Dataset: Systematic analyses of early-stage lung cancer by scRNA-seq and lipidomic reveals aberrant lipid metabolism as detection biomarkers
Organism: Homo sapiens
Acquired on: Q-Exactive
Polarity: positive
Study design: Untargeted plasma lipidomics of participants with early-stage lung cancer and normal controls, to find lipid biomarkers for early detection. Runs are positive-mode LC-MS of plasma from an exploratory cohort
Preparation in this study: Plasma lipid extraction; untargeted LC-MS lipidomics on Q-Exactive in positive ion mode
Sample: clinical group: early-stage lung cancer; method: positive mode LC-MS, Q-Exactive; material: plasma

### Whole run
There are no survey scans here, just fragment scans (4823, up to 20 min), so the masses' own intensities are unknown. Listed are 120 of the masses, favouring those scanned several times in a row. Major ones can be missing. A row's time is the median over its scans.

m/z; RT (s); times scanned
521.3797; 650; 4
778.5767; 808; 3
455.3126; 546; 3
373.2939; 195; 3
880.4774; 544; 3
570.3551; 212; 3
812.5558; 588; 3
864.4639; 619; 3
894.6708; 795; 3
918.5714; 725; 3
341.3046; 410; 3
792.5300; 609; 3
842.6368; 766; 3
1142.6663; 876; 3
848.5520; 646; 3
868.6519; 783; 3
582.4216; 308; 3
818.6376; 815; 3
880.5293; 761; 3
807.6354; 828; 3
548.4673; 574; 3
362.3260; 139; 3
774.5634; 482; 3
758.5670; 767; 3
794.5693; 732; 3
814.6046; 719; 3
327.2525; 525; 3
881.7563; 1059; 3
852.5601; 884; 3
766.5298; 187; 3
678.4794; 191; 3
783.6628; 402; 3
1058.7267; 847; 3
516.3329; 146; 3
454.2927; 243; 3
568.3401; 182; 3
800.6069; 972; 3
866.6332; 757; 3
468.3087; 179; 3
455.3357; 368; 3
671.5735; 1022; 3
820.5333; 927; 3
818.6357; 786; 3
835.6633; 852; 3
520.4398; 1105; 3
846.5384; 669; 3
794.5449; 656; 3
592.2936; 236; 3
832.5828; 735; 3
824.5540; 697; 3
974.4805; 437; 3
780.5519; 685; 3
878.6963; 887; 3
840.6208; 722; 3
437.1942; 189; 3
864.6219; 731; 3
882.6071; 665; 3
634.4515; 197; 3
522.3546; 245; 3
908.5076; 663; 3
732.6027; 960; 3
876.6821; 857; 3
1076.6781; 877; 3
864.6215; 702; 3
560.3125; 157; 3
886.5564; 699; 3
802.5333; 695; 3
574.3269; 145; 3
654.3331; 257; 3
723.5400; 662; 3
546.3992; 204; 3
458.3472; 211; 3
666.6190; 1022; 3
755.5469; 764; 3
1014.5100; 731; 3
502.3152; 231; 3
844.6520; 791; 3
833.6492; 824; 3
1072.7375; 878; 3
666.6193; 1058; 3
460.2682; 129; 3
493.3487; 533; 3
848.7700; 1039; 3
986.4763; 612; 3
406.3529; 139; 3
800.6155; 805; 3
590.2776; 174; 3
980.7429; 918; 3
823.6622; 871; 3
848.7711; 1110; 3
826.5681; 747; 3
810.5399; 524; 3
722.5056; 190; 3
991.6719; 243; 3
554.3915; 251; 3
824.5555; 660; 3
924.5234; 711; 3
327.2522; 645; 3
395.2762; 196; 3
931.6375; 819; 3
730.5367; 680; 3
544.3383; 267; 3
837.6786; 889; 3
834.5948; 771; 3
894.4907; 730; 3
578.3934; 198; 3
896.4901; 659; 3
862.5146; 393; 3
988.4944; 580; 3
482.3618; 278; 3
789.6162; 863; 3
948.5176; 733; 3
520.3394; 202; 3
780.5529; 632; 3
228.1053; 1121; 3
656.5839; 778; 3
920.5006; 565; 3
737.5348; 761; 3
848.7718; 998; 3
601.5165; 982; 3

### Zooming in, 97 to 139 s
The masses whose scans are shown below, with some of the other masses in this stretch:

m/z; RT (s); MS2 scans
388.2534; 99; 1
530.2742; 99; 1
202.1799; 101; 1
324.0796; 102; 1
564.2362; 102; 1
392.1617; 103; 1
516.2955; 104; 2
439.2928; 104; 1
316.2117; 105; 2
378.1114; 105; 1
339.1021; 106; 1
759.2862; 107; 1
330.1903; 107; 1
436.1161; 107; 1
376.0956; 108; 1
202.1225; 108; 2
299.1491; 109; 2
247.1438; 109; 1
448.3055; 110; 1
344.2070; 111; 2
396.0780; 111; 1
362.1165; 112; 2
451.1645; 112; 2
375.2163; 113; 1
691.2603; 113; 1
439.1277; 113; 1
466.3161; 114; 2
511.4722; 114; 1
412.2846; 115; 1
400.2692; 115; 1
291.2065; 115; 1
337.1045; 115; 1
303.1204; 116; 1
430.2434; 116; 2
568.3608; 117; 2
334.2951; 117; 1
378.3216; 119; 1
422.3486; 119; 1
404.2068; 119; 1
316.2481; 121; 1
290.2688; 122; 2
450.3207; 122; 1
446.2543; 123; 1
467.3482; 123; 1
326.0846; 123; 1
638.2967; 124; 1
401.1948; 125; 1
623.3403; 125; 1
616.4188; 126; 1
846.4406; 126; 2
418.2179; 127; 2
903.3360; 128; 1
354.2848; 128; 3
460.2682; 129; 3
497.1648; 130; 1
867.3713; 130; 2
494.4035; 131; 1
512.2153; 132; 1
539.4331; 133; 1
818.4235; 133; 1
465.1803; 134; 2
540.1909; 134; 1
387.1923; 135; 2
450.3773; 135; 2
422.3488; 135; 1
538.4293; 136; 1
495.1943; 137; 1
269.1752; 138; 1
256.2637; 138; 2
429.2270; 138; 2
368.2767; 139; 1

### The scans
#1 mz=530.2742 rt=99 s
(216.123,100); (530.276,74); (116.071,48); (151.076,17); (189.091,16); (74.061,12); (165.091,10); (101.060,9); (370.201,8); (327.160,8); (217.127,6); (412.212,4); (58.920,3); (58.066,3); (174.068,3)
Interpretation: C29H40NO8+; most likely C29H40NO8 as [M]+. No structure assigned. Likely class: Isoquinolines and derivatives.
Assigned peaks:
- 74.061 C3H8NO+
- 101.060 C5H9O2+
- 116.071 C5H10NO2+
- 151.076 C9H11O2+
- 165.091 C10H13O2+
- 189.091 C12H13O2+
- 216.123 C10H18NO4+
- 327.160 C20H23O4+
- 370.201 C22H28NO4+
- 530.276 precursor

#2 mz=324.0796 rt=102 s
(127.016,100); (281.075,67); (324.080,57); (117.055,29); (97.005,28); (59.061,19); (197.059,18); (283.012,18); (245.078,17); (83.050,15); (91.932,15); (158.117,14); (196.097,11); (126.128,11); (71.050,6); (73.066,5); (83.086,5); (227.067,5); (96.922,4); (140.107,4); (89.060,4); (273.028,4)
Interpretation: Neutral losses: HNCO to 281.075. Low-mass fragments fit 117.055 C5H9O3+, 83.086 C6H11+, 59.061 C2H7N2+.

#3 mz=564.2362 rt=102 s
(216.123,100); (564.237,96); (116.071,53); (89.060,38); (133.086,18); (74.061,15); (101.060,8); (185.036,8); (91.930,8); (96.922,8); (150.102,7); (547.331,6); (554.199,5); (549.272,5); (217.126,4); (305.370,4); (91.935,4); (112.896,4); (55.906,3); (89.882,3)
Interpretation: Low-mass fragments fit 116.071 C5H10NO2+, 89.060 C4H9O2+, 74.061 C3H8NO+. Possible markers: 89.060 (polyethylene glycol unit).

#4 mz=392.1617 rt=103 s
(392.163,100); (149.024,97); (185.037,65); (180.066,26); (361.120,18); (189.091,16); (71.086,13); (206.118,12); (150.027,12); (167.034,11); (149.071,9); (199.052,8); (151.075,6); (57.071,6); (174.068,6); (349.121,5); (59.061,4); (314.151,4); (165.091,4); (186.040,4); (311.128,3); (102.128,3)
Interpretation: C21H27ClNO4+; most likely C21H26ClNO4 as [M+H]+. No structure assigned. Likely class: Isoquinolines and derivatives.
Assigned peaks:
- 57.071 C4H9+
- 71.086 C5H11+
- 149.024 C8H5O3+
- 151.075 C9H11O2+
- 167.034 C8H7O4+
- 174.068 C8H13ClNO+
- 180.066 C9H10NO3+
- 185.037 C9H10ClO2+
- 189.091 C12H13O2+
- 199.052 C10H12ClO2+
- 206.118 C12H16NO2+
- 349.121 C19H22ClO4+ (C2H5N lost)
- 361.120 C20H22ClO4+ (CH5N lost)
- 392.163 precursor
Candidates for C21H26ClNO4 [M+H]+, with the chance of each:
- COc1cc(Cl)c(CC2c3cc(OC)c(OC)cc3CCN2C)cc1OC 0.15
- COc1cc2c(cc1OC)C(Cc1ccc(OC)c(OC)c1Cl)N(C)CC2 (in silico) 0.04
- none of these 0.81

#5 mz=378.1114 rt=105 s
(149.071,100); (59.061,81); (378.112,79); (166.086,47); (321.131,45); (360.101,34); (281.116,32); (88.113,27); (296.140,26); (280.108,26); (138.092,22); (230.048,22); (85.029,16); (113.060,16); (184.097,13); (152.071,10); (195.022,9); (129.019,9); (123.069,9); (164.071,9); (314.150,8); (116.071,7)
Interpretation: C17H20N3O5S+; most likely C17H19N3O5S as [M+H]+. No structure assigned. Likely class: Benzimidazoles.
Assigned peaks:
- 59.061 C2H7N2+
- 85.029 C4H5O2+
- 88.113 C5H14N+
- 113.060 C6H9O2+
- 116.071 C5H10NO2+
- 129.019 C5H5O4+
- 138.092 C8H12NO+
- 149.071 C8H9N2O+
- 152.071 C8H10NO2+
- 164.071 C9H10NO2+
- 166.086 C9H12NO2+
- 184.097 C9H14NO3+
- 230.048 C9H12NO4S+
- 280.108 C16H14N3O2+
- 281.116 C13H17N2O5+ (C4H3NS lost)
- 296.140 C17H18N3O2+ (H2O3S lost)
- 314.150 C17H20N3O3+ (O2S lost)
- 360.101 C17H18N3O4S+ (H2O lost)
- 378.112 precursor
Candidates for C17H19N3O5S [M+H]+, with the chance of each:
- COc1ccc2nc(S(=O)(=O)Cc3ncc(CO)c(OC)c3C)[nH]c2c1 0.12
- none of these 0.88

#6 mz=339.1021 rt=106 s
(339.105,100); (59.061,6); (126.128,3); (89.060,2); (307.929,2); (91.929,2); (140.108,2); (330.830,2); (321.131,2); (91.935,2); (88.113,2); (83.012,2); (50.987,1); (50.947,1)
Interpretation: Low-mass fragments fit 126.128 C8H16N+, 89.060 C4H9O2+, 88.113 C5H14N+, 59.061 C2H7N2+. Possible markers: 89.060 (polyethylene glycol unit).

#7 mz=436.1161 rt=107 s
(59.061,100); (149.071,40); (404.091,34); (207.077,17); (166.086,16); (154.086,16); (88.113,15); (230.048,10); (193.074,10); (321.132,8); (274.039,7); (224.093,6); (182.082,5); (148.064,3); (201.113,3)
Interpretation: Neutral losses: CH4O to 404.091. Low-mass fragments fit 88.113 C5H14N+, 59.061 C2H7N2+. Ranked ion formulas (unconfirmed): C19H22N3O7S+, score 0.32.

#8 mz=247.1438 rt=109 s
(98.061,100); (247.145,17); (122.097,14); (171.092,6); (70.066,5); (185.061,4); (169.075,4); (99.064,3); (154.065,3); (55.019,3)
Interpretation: Ion formula C14H19N2O2+; adduct and structure open. Likely class: Carboxylic acids and derivatives.
Assigned peaks:
- 70.066 C4H8N+
- 98.061 C5H8NO+
- 122.097 C8H12N+
- 171.092 C11H11N2+ (C3H8O2 lost)
- 247.145 precursor

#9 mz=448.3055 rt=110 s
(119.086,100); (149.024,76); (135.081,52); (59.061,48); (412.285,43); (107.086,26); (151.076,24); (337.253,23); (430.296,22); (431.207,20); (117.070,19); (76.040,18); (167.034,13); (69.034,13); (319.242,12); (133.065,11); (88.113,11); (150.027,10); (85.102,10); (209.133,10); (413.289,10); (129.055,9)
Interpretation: Ion formula C26H42NO5+; adduct and structure open. Likely class: Steroids and steroid derivatives.
Assigned peaks:
- 69.034 C4H5O+
- 76.040 C2H6NO2+
- 85.102 C6H13+
- 88.113 C5H14N+
- 107.086 C8H11+
- 117.070 C9H9+
- 119.086 C9H11+
- 129.055 C6H9O3+
- 133.065 C9H9O+
- 135.081 C9H11O+
- 149.024 C8H5O3+
- 151.076 C9H11O2+
- 167.034 C8H7O4+
- 209.133 C16H17+
- 319.242 C24H31+
- 337.253 C24H33O+
- 412.285 C26H38NO3+ (2 H2O lost)
- 430.296 C26H40NO4+ (H2O lost)

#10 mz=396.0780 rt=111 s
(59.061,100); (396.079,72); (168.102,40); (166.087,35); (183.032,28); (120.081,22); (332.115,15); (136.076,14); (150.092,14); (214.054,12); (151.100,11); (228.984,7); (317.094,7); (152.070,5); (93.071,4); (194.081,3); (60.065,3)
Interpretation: C17H19ClN3O4S+; most likely C17H18ClN3O4S as [M+H]+. No structure assigned.
Assigned peaks:
- 59.061 C2H7N2+
- 120.081 C8H10N+
- 136.076 C8H10NO+
- 150.092 C9H12NO+
- 152.070 C8H10NO2+
- 166.087 C9H12NO2+
- 168.102 C9H14NO2+
- 183.032 C8H8ClN2O+
- 214.054 C9H12NO3S+
- 332.115 C17H19ClN3O2+ (O2S lost)
- 396.079 precursor

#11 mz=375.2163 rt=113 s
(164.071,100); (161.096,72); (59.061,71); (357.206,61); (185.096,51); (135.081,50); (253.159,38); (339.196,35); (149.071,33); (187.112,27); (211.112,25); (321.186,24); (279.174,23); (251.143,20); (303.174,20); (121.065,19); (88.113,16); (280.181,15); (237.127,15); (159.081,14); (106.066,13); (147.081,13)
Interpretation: Ion formula C22H31O5+; adduct and structure open. Likely class: Steroids and steroid derivatives.
Assigned peaks:
- 121.065 C8H9O+
- 135.081 C9H11O+
- 147.081 C10H11O+
- 159.081 C11H11O+
- 161.096 C11H13O+
- 185.096 C13H13O+
- 187.112 C13H15O+
- 211.112 C15H15O+
- 253.159 C18H21O+
- 279.174 C20H23O+
- 303.174 C22H23O+
- 321.186 C22H25O2+ (3 H2O lost)
- 339.196 C22H27O3+ (2 H2O lost)
- 357.206 C22H29O4+ (H2O lost)

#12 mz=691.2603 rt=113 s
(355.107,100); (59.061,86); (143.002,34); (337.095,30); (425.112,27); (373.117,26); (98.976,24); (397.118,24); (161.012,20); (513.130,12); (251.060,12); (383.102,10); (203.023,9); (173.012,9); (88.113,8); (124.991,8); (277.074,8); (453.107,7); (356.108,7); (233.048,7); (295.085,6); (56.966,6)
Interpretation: Low-mass fragments fit 88.113 C5H14N+, 59.061 C2H7N2+.

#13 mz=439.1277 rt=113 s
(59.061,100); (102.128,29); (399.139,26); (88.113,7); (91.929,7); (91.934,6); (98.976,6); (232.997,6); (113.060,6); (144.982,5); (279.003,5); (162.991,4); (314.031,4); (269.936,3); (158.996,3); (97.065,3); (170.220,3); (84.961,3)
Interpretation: Tentatively O-Des[2-aminoethyl]-O-carboxymethyl dehydroamlodipine, CCOC(=O)c1c(COCC(=O)O)nc(C)c(C(=O)OC)c1-c1ccccc1Cl or a related isomer (C20H20ClNO7, [M+NH4]+). This ion alone may not settle the call.
Assigned peaks:
- 59.061 C2H7N2+
- 88.113 C5H14N+
- 98.976 C3ClN2+
- 102.128 C6H16N+
- 113.060 C6H9O2+
- 144.982 C4H2ClN2O2+
- 232.997 C7H6ClN2O5+
- 279.003 C8H8ClN2O7+

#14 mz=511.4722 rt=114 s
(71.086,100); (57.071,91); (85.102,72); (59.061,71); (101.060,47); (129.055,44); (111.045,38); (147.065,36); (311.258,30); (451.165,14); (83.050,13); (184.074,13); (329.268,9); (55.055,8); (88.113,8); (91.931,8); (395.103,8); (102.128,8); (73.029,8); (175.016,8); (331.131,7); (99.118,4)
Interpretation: Tentative composition C32H63O4+.
Assigned peaks:
- 55.055 C4H7+
- 57.071 C4H9+
- 71.086 C5H11+
- 73.029 C3H5O2+
- 83.050 C5H7O+
- 85.102 C6H13+
- 99.118 C7H15+
- 101.060 C5H9O2+
- 111.045 C6H7O2+
- 129.055 C6H9O3+
- 147.065 C6H11O4+
- 311.258 C19H35O3+
- 329.268 C19H37O4+

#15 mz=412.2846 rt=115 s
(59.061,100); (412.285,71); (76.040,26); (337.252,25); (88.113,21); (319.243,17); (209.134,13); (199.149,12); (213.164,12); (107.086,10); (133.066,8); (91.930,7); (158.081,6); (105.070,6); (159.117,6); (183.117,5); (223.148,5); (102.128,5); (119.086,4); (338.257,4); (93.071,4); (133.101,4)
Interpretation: Tentative composition C26H38NO3+. May be an in-source fragment.
Assigned peaks:
- 76.040 C2H6NO2+
- 88.113 C5H14N+
- 93.071 C7H9+
- 102.128 C6H16N+
- 105.070 C8H9+
- 107.086 C8H11+
- 119.086 C9H11+
- 133.066 C9H9O+
- 133.101 C10H13+
- 158.081 C7H12NO3+
- 159.117 C12H15+
- 183.117 C14H15+
- 199.149 C15H19+
- 209.134 C16H17+
- 213.164 C16H21+
- 223.148 C17H19+
- 319.243 C24H31+ (C2H7NO3 lost)
- 337.252 C24H33O+ (C2H5NO2 lost)
- 412.285 precursor

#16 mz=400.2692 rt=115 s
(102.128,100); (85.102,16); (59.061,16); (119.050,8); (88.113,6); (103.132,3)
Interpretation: Low-mass fragments fit 102.128 C6H16N+, 88.113 C5H14N+, 85.102 C6H13+, 59.061 C2H7N2+.

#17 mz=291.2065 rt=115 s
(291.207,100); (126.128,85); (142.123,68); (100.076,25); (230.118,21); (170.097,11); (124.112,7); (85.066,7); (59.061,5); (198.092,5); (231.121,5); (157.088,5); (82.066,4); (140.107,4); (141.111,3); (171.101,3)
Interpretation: Tentative composition C17H27N2O2+.
Assigned peaks:
- 59.061 C2H7N2+
- 82.066 C5H8N+
- 85.066 C5H9O+
- 100.076 C5H10NO+
- 124.112 C8H14N+
- 126.128 C8H16N+
- 140.107 C8H14NO+
- 142.123 C8H16NO+
- 291.207 precursor

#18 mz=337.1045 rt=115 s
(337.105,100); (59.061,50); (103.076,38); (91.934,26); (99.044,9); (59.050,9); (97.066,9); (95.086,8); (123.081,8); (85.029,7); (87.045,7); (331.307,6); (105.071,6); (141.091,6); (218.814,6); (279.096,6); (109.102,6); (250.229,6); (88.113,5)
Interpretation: C15H22KO6+; most likely C15H22O6 as [M+K]+. No structure assigned. This ion alone may not settle the call.
Assigned peaks:
- 59.050 C3H7O+
- 85.029 C4H5O2+
- 87.045 C4H7O2+
- 95.086 C7H11+
- 97.066 C6H9O+
- 99.044 C5H7O2+
- 103.076 C5H11O2+
- 105.071 C8H9+
- 109.102 C8H13+
- 123.081 C8H11O+
- 141.091 C8H13O2+
- 337.105 precursor

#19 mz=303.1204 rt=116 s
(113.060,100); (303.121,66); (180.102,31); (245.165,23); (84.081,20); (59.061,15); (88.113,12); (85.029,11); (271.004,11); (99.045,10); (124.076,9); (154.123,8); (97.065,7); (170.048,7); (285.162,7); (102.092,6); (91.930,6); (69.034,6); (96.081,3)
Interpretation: Low-mass fragments fit 88.113 C5H14N+, 85.029 C4H5O2+, 84.081 C5H10N+, 59.061 C2H7N2+. Possible markers: 84.081 (lysine or pipecolate immonium).

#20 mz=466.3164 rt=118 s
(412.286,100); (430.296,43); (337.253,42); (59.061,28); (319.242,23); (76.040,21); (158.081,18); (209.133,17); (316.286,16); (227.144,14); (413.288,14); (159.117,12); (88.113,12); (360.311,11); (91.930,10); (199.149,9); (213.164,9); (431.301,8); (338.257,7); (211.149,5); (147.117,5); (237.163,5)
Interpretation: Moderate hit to glycocholic acid, C1CC2C3C(O)CC4CC(O)CCC4(C)C3CC(O)C2(C)C1C(C)CCC(=O)NCC(=O)O; C26H43NO6 as [M+H]+. The formula is firmer than the structure. Belongs to Lipids and lipid-like molecules > Steroids and steroid derivatives.
Assigned peaks:
- 76.040 C2H6NO2+
- 147.117 C11H15+
- 158.081 C7H12NO3+
- 159.117 C12H15+
- 199.149 C15H19+
- 209.133 C16H17+
- 211.149 C16H19+
- 213.164 C16H21+
- 227.144 C16H19O+
- 237.163 C18H21+
- 319.242 C24H31+
- 337.253 C24H33O+
- 412.286 C26H38NO3+ (3 H2O lost)
- 430.296 C26H40NO4+ (2 H2O lost)

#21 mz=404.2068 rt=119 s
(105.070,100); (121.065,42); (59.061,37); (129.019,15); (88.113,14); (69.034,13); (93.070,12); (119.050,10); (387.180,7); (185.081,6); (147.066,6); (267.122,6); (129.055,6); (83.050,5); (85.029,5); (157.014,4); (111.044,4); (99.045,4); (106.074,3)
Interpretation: C22H30NO6+; most likely C22H26O6 as [M+NH4]+. No structure assigned.
Assigned peaks:
- 69.034 C4H5O+
- 83.050 C5H7O+
- 85.029 C4H5O2+
- 93.070 C7H9+
- 105.070 C8H9+
- 111.044 C6H7O2+
- 119.050 C8H7O+
- 121.065 C8H9O+
- 129.019 C5H5O4+
- 129.055 C6H9O3+
- 147.066 C6H11O4+
- 157.014 C6H5O5+
- 185.081 C9H13O4+
- 267.122 C14H19O5+
- 387.180 C22H27O6+ (NH3 lost)
Candidates for C22H26O6 [M+NH4]+, with the chance of each:
- Cc1ccc(C2OC3COC(c4ccc(C)cc4)OC3C(C(O)CO)O2)cc1 0.47
- Cc1ccc(C2OCC(C(O)C(O)C3COC(c4ccc(C)cc4)O3)O2)cc1 0.09
- Cc1ccccc1C1OC2COC(c3ccccc3C)OC2C(C(O)CO)O1 0.04
- Cc1ccc(C2OCC(C3OC(c4ccc(C)cc4)OC3C(O)CO)O2)cc1 0.03
- none of these 0.37

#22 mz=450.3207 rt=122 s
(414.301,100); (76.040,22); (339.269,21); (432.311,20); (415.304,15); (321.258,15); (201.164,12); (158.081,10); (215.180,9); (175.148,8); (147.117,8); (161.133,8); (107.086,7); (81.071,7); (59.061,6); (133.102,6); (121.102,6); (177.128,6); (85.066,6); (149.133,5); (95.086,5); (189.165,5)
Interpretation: [M+H]+, C26H43NO5, CC(CCC(=O)NCC(=O)O)C1CCC2C3C(O)CC4CC(O)CCC4(C)C3CCC12C, Glycoursodeoxycholic acid [level 2] Alternative with the same formula: glycodeoxycholic acid (CC(CCC(=O)NCC(=O)O)C1CCC2C3CCC4CC(O)CCC4(C)C3CC(O)C12C). (Lipids and lipid-like molecules / Steroids and steroid derivatives).
Assigned peaks:
- 76.040 C2H6NO2+
- 81.071 C6H9+
- 85.066 C5H9O+
- 95.086 C7H11+
- 107.086 C8H11+
- 121.102 C9H13+
- 133.102 C10H13+
- 147.117 C11H15+
- 149.133 C11H17+
- 158.081 C7H12NO3+
- 161.133 C12H17+
- 175.148 C13H19+
- 177.128 C12H17O+
- 189.165 C14H21+
- 201.164 C15H21+
- 215.180 C16H23+
- 321.258 C24H33+
- 339.269 C24H35O+
- 414.301 C26H40NO3+ (2 H2O lost)
- 432.311 C26H42NO4+ (H2O lost)

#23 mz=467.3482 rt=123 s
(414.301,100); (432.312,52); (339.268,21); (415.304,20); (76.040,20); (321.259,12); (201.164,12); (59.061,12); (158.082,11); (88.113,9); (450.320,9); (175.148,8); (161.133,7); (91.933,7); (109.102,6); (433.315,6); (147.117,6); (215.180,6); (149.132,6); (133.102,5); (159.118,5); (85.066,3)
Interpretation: Elutes with scan 22, and the two masses fit one molecule, C26H43NO5, as [M+H]+ there and [M+NH4]+ here. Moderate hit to Glycoursodeoxycholic acid, C1CC2(C)C(CC1O)CC(O)C1C2CCC2(C)C(C(C)CCC(=O)NCC(=O)O)CCC12; C26H43NO5 as [M+NH4]+. The formula is firmer than the structure. (Lipids and lipid-like molecules / Steroids and steroid derivatives).
Assigned peaks:
- 76.040 C2H6NO2+
- 109.102 C8H13+
- 133.102 C10H13+
- 147.117 C11H15+
- 149.132 C11H17+
- 158.082 C7H12NO3+
- 159.118 C12H15+
- 161.133 C12H17+
- 175.148 C13H19+
- 201.164 C15H21+
- 215.180 C16H23+
- 321.259 C24H33+
- 414.301 C26H40NO3+ (2 H2O + NH3 lost)
- 432.312 C26H42NO4+ (H2O + NH3 lost)
- 450.320 C26H44NO5+ (NH3 lost)

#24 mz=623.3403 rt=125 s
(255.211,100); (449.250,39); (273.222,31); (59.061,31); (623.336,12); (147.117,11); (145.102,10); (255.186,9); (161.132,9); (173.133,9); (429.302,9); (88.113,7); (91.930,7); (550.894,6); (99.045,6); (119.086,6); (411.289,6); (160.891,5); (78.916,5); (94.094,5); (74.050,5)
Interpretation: C33H51O11+; most likely C33H50O11 as [M+H]+. No structure assigned.
Assigned peaks:
- 99.045 C5H7O2+
- 119.086 C9H11+
- 145.102 C11H13+
- 147.117 C11H15+
- 161.132 C12H17+
- 173.133 C13H17+
- 255.211 C19H27+
- 273.222 C19H29O+
- 411.289 C27H39O3+
- 429.302 C27H41O4+

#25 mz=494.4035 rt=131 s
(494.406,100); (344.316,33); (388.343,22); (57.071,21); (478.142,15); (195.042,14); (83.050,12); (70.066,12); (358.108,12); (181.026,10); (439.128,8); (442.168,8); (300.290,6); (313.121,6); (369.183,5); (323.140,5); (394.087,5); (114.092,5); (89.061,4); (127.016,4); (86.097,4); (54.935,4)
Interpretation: C26H56NO7+; most likely C26H55NO7 as [M+H]+. No structure assigned.
Assigned peaks:
- 57.071 C4H9+
- 70.066 C4H8N+
- 83.050 C5H7O+
- 86.097 C5H12N+
- 114.092 C6H12NO+
- 300.290 C18H38NO2+
- 344.316 C20H42NO3+
- 388.343 C22H46NO4+
- 494.406 precursor
Candidates for C26H55NO7 [M+H]+, with the chance of each:
- CCCCCCCCCCCCN(CCOCCOCCO)CCOCCOCCOCCO (in silico) 0.17
- none of these 0.83

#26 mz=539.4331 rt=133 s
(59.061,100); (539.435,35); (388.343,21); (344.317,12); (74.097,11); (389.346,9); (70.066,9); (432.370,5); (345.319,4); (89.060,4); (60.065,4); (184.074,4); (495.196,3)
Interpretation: Tentative composition C28H60NO8+. What was isolated is the M+1 isotope of that ion.

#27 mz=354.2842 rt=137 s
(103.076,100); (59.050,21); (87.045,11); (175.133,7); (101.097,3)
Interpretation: C17H40NO6+; most likely C17H36O6 as [M+NH4]+. No structure assigned. Likely class: Organooxygen compounds.
Assigned peaks:
- 59.050 C3H7O+
- 87.045 C4H7O2+
- 103.076 C5H11O2+
- 175.133 C9H19O3+
Candidates for C17H36O6 [M+NH4]+, with the chance of each:
- CCCCOCCOCCOCOCCOCCOCCCC 0.42
- none of these 0.58

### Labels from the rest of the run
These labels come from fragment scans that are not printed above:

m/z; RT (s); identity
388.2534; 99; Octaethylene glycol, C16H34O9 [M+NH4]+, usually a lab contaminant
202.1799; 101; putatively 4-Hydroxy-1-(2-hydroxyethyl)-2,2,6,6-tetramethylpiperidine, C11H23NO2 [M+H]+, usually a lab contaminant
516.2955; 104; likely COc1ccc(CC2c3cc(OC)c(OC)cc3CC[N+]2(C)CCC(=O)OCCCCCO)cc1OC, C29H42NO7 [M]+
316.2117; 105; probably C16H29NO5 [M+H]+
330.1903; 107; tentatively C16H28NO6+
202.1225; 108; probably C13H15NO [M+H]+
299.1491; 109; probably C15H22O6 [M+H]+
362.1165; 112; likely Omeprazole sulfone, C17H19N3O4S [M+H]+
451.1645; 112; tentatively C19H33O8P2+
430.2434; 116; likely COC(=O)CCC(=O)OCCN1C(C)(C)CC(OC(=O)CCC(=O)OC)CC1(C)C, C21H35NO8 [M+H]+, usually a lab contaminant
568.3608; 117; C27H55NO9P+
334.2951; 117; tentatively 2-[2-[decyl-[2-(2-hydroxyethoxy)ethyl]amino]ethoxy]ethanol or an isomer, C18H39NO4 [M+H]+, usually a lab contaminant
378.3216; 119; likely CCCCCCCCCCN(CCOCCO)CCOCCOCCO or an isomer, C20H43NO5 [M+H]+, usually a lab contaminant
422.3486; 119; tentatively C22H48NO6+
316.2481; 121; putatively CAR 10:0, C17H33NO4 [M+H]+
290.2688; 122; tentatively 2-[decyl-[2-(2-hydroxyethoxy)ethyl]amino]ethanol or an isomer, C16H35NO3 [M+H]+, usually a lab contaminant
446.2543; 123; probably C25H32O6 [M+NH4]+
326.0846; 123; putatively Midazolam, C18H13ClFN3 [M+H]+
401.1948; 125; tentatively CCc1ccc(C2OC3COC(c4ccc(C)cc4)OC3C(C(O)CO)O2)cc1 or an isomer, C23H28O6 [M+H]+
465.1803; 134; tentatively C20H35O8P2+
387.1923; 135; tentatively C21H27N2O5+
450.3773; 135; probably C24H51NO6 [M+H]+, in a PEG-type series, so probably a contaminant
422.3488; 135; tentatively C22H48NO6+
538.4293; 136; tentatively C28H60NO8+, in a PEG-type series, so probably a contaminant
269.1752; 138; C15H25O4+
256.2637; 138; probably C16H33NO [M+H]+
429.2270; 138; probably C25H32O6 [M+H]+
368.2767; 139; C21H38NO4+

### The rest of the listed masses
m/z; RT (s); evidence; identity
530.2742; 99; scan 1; probably C29H40NO8 [M]+
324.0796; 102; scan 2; unassigned
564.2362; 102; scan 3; unassigned
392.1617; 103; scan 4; probably C21H26ClNO4 [M+H]+
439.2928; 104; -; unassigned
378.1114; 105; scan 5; probably C17H19N3O5S [M+H]+
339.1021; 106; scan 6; unassigned
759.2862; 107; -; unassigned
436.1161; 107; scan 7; unassigned
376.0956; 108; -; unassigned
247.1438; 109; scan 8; C14H19N2O2+
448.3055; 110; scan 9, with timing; probably [M+H-H2O]+ of the molecule that gives 466.3161 (tentatively glycocholic acid or an isomer)
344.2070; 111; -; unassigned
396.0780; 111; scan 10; probably C17H18ClN3O4S [M+H]+
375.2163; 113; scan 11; C22H31O5+
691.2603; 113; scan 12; unassigned
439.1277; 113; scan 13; tentatively O-Des[2-aminoethyl]-O-carboxymethyl dehydroamlodipine or an isomer, C20H20ClNO7 [M+NH4]+
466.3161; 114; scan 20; tentatively glycocholic acid or an isomer, C26H43NO6 [M+H]+
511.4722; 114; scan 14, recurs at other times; tentatively C32H63O4+ (perhaps background, or a peak's tail)
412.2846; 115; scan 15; tentatively C26H38NO3+
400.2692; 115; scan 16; unassigned
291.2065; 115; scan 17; tentatively C17H27N2O2+
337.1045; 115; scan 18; probably C15H22O6 [M+K]+
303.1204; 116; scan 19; unassigned
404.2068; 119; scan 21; probably C22H26O6 [M+NH4]+
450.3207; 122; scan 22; putatively Glycoursodeoxycholic acid or an isomer, C26H43NO5 [M+H]+
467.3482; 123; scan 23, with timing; probably [M+NH4]+ of the molecule that gives 450.3207 (putatively Glycoursodeoxycholic acid or an isomer)
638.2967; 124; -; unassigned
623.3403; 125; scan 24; probably C33H50O11 [M+H]+
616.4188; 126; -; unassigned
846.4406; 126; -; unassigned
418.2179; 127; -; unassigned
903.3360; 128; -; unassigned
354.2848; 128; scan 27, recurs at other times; probably C17H36O6 [M+NH4]+ (perhaps background, or a peak's tail)
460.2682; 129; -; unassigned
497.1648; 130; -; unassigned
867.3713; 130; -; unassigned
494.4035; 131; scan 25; probably C26H55NO7 [M+H]+, in a PEG-type series, so probably a contaminant
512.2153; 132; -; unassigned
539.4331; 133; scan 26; perhaps an isotope peak of C28H60NO8+
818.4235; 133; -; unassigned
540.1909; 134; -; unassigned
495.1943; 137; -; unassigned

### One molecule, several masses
- At 114 s, 2 masses probably come from one molecule, tentatively glycocholic acid or an isomer (C26H43NO6): 466.3161 [M+H]+ and 448.3055 [M+H-H2O]+.
- At 122 s, 2 masses probably come from one molecule, putatively Glycoursodeoxycholic acid or an isomer (C26H43NO5): 450.3207 [M+H]+ and 467.3482 [M+NH4]+.